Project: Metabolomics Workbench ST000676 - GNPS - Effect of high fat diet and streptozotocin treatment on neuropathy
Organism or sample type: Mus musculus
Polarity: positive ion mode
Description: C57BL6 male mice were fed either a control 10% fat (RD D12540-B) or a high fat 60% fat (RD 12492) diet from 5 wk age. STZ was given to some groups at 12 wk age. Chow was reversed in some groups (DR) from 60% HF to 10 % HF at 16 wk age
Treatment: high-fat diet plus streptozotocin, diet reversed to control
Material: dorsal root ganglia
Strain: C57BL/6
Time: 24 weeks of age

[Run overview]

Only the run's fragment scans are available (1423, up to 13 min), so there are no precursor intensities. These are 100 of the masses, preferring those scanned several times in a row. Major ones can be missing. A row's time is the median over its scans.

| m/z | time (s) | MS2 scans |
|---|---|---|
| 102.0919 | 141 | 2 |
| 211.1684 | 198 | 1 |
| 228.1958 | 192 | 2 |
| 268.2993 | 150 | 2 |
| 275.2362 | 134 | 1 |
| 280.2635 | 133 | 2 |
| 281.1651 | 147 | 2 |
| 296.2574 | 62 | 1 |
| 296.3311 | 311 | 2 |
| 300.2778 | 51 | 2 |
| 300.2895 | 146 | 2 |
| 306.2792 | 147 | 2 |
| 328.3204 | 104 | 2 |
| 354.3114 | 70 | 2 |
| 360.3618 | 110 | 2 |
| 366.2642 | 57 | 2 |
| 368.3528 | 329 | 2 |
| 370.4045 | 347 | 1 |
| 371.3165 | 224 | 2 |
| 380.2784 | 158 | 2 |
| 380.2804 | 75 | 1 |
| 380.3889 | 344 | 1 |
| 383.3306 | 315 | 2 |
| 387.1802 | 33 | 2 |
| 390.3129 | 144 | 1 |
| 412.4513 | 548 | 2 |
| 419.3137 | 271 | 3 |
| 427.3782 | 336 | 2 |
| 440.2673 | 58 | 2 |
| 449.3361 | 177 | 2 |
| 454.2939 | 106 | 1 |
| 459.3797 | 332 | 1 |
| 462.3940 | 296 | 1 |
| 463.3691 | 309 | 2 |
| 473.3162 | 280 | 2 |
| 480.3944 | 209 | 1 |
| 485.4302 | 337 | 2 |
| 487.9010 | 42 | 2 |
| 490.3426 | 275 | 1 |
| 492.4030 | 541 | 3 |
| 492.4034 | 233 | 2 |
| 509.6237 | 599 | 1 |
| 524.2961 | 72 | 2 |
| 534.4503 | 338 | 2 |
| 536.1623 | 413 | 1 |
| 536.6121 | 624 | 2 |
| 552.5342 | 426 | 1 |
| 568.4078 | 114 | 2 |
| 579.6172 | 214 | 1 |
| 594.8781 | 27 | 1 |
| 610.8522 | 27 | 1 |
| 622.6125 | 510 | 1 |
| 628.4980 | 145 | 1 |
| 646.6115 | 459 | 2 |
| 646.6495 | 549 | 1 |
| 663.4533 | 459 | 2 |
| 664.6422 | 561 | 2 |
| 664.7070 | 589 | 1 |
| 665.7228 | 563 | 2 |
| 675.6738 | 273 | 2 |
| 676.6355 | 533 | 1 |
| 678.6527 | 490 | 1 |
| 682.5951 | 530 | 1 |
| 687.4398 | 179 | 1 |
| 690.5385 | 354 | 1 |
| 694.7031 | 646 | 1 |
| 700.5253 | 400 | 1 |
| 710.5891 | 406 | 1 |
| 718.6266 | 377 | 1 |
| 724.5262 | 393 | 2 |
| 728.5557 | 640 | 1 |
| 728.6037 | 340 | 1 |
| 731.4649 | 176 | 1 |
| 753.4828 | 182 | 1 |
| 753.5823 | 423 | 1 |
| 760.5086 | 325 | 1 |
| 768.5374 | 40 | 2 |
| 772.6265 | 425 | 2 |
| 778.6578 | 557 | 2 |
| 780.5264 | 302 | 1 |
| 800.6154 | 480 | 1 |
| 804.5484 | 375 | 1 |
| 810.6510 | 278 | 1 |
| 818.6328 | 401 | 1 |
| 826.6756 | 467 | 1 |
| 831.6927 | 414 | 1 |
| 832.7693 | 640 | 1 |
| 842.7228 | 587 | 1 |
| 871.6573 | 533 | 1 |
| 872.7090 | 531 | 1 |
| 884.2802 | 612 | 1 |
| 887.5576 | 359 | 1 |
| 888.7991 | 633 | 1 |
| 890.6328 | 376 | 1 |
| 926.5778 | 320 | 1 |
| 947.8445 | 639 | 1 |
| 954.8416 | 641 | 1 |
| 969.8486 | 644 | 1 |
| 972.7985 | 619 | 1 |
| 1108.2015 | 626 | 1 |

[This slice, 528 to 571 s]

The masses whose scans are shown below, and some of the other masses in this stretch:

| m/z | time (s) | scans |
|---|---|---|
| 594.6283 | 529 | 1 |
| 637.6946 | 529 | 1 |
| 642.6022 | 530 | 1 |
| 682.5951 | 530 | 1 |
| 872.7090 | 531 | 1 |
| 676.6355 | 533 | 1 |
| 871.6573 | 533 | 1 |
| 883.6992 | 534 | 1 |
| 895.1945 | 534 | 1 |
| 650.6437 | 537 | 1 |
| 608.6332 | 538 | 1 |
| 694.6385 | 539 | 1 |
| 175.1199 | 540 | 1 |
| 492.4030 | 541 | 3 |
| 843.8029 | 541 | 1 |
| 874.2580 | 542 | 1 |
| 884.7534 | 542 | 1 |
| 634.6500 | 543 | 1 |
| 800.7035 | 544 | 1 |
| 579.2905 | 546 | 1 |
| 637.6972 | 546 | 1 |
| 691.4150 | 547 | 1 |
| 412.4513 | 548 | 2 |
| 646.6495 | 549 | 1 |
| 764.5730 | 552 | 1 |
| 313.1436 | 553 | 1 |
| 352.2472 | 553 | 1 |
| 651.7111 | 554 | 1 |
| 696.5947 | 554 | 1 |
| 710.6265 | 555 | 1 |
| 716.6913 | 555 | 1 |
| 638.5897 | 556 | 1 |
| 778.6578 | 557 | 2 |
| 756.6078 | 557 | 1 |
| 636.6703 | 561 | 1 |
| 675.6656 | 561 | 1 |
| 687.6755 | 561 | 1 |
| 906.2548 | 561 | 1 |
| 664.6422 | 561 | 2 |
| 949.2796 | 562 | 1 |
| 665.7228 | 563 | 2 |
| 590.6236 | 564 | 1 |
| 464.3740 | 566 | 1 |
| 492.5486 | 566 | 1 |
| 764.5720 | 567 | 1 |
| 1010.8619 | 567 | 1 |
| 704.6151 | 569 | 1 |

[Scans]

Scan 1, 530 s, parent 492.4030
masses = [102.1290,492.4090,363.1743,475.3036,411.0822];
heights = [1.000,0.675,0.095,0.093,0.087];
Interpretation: Ion formula probably C30H54NO4+. This scan alone may not settle the call.

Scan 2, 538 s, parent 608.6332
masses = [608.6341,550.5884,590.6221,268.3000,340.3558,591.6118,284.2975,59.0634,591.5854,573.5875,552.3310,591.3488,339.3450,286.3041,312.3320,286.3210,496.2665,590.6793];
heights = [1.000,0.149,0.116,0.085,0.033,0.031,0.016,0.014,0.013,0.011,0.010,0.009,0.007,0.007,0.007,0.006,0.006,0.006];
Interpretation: C40H82NO2+; most likely C40H81NO2 as [M+H]+. No structure assigned. Estimated probability 0.93. Class: Fatty Acyls. This scan alone may not settle the call.
Assigned peaks: 608.6341 C40H82NO2+ precursor; 591.6118 C40H79O2+; 590.6221 C40H80NO+; 268.3000 C18H38N+

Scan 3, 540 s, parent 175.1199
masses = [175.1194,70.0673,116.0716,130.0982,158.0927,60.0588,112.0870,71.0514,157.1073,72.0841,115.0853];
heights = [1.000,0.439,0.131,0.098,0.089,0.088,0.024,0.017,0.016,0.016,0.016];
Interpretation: Mass differences fit CH3NO to 130.0982. By mass alone: 158.0927 C6H12N3O2+, 116.0716 C5H10NO2+, 112.0870 C5H10N3+. No formula scored well. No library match.

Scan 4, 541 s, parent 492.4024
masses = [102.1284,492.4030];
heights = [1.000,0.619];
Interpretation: Ion formula probably C30H54NO4+. This scan alone may not settle the call. Estimated probability 0.72.
Assigned peaks: 492.4030 C30H54NO4+ precursor; 102.1284 C6H16N+

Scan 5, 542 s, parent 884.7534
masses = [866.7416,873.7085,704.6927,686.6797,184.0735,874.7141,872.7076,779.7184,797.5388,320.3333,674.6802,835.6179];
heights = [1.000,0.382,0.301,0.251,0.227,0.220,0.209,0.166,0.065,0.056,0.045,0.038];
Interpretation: Ion formula C52H102NO9+; adduct and structure open.

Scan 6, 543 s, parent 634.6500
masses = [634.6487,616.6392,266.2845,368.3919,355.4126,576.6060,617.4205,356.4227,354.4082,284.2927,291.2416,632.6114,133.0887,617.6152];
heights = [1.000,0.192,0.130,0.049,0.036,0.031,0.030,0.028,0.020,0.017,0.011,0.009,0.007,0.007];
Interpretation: Ion formula probably C42H84NO2+. This ion alone may not settle the call. Estimated probability 0.79.
Assigned peaks: 634.6487 C42H84NO2+ precursor; 616.6392 C42H82NO+; 576.6060 C39H78NO+; 266.2845 C18H36N+

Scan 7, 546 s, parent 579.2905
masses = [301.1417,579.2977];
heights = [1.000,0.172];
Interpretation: Ion formula C32H44NaO8+; adduct and structure open. This scan alone may not settle the call. Estimated probability 0.92.
Assigned peaks: 579.2977 C32H44NaO8+ precursor; 301.1417 C16H22NaO4+

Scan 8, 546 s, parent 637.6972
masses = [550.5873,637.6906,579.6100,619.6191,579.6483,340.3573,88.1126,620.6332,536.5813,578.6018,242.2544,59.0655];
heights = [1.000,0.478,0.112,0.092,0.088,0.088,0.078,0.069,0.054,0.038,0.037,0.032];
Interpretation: Likely inorganic or metal-containing ion. Estimated probability 0.80.

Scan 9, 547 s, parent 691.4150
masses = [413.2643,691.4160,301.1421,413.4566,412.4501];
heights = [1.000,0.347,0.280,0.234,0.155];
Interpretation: Ion formula probably C40H60NaO8+. This scan alone may not settle the call.

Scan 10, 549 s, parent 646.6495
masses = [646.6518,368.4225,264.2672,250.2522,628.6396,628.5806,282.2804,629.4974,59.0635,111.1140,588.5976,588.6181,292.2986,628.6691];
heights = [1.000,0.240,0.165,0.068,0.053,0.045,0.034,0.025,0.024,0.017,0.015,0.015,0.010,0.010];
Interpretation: ceramide; Cer 43:1;O2; C43H85NO3; [M+H-H2O]+.
Assigned peaks: 646.6518 C43H84NO2+ precursor; 628.6396 C43H82NO+; 282.2804 C18H36NO+; 250.2522 C17H32N+

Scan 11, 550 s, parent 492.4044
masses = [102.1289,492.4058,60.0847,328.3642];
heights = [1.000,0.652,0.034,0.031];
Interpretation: Ion formula probably C30H54NO4+. This scan alone may not settle the call. Estimated probability 0.72.
Assigned peaks: 492.4058 C30H54NO4+ precursor; 102.1289 C6H16N+

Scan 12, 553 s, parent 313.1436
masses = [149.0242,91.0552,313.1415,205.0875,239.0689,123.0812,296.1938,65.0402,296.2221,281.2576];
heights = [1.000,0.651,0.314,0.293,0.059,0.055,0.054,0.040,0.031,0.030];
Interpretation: [M+H]+ of C19H20O4; probably Benzyl butyl phthalate, CCCCOC(=O)c1ccccc1C(=O)OCc1ccccc1 or a near isomer. Estimated probability 0.71. Class: Benzene and substituted derivatives.
Assigned peaks: 313.1415 C19H21O4+ precursor; 205.0875 C12H13O3+; 149.0242 C8H5O3+; 123.0812 C8H11O+; 91.0552 C7H7+

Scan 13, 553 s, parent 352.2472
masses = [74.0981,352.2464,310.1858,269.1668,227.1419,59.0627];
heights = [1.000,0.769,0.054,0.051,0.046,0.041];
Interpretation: Ion formula C20H34NO4+; adduct and structure open. This scan alone may not settle the call.

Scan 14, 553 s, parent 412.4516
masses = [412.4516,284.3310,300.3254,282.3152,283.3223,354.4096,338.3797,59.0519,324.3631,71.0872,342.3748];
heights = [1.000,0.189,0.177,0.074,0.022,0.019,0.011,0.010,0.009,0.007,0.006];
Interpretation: C27H58NO+; most likely C27H58NO as [M]+. No structure assigned. Estimated probability 0.90. Class: Organonitrogen compounds.
Assigned peaks: 412.4516 C27H58NO+ precursor; 354.4096 C24H52N+; 338.3797 C23H48N+; 324.3631 C22H46N+; 300.3254 C19H42NO+; 284.3310 C19H42N+; 282.3152 C19H40N+

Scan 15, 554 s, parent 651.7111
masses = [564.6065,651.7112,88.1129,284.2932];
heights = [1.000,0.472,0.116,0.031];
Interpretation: Likely inorganic or metal-containing ion. This scan alone may not settle the call. Estimated probability 0.76.

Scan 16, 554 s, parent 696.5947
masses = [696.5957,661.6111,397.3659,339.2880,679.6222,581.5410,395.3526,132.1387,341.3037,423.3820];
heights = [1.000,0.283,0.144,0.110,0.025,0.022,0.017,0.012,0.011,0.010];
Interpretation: Ion formula probably C45H78NO4+. This scan alone may not settle the call.

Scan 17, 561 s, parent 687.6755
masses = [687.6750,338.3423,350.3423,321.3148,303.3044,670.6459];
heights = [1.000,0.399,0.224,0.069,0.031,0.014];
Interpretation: Ion formula probably C45H87N2O2+. Estimated probability 0.42.
Assigned peaks: 687.6750 C45H87N2O2+ precursor; 350.3423 C23H44NO+; 338.3423 C22H44NO+; 321.3148 C22H41O+; 303.3044 C22H39+

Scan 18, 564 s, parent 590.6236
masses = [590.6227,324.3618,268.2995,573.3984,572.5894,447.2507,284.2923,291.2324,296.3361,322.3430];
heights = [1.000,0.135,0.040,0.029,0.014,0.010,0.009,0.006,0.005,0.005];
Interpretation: Ion formula probably C40H80NO+. Estimated probability 0.85.
Candidates for C40H79NO [M+H]+, with the chance of each: N-[(E)-docos-13-enyl]octadecanamide, CCCCCCCCC=CCCCCCCCCCCCCNC(=O)CCCCCCCCCCCCCCCCC 42%; N-[(Z)-octadec-9-enyl]docosanamide, CCCCCCCCC=CCCCCCCCCNC(=O)CCCCCCCCCCCCCCCCCCCCC 21%; none of these 37%
Assigned peaks: 590.6227 C40H80NO+ precursor; 324.3618 C22H46N+; 268.2995 C18H38N+

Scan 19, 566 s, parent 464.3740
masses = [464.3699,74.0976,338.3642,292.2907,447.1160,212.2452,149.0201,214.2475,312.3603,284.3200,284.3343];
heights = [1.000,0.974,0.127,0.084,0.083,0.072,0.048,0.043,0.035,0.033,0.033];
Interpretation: Ion formula C28H50NO4+; adduct and structure open. This scan alone may not settle the call. Estimated probability 0.92.
Assigned peaks: 464.3699 C28H50NO4+ precursor; 74.0976 C4H12N+

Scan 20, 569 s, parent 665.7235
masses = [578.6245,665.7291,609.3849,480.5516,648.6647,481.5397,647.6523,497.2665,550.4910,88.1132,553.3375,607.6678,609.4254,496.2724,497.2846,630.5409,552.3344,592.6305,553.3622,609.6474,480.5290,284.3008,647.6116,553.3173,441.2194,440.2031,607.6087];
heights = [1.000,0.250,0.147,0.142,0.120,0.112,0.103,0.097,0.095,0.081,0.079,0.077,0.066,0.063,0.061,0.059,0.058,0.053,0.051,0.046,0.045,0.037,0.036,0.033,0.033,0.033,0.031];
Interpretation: Likely inorganic or metal-containing ion. This scan alone may not settle the call. Estimated probability 0.62.

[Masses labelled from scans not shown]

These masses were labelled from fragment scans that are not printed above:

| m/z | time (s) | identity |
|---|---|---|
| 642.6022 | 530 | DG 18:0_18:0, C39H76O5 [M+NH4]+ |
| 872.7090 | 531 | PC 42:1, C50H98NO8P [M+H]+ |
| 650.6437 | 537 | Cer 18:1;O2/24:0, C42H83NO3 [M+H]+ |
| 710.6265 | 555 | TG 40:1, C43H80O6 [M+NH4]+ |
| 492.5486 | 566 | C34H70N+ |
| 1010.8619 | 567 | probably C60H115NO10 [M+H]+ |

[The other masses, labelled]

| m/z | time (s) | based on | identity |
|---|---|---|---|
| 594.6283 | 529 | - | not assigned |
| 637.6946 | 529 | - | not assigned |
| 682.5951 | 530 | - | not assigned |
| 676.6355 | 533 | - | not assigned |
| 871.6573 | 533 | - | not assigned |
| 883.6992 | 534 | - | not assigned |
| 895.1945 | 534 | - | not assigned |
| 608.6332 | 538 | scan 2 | probably C40H81NO2 [M+H]+ |
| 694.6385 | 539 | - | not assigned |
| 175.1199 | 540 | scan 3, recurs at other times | not assigned (perhaps background, or a peak's tail) |
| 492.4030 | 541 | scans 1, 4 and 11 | tentatively C30H54NO4+ |
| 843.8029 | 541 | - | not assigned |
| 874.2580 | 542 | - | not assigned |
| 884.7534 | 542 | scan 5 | probably C52H102NO9+ |
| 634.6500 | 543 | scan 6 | tentatively C42H84NO2+ |
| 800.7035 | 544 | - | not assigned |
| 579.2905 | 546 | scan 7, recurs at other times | probably C32H44NaO8+ (perhaps background, or a peak's tail) |
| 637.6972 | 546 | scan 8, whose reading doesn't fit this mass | not assigned |
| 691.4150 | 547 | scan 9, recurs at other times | tentatively C40H60NaO8+ (perhaps background, or a peak's tail) |
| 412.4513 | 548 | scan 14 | probably C27H58NO [M]+ |
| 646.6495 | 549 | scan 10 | Cer 43:1;O2, C43H85NO3 [M+H-H2O]+ |
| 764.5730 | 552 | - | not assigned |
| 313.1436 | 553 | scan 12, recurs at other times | likely Benzyl butyl phthalate or an isomer, C19H20O4 [M+H]+, usually a lab contaminant (perhaps background, or a peak's tail) |
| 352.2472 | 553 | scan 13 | probably C20H34NO4+ |
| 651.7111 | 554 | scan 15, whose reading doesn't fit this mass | not assigned |
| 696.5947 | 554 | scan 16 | tentatively C45H78NO4+ |
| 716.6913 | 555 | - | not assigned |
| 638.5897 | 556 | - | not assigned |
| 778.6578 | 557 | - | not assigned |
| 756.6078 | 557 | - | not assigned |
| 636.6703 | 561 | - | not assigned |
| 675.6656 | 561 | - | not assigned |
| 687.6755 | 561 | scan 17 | tentatively C45H87N2O2+ |
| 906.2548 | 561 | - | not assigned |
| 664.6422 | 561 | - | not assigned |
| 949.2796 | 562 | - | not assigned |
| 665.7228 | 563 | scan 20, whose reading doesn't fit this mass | not assigned |
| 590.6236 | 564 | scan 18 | tentatively C40H80NO+ |
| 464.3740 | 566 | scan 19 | probably C28H50NO4+ |
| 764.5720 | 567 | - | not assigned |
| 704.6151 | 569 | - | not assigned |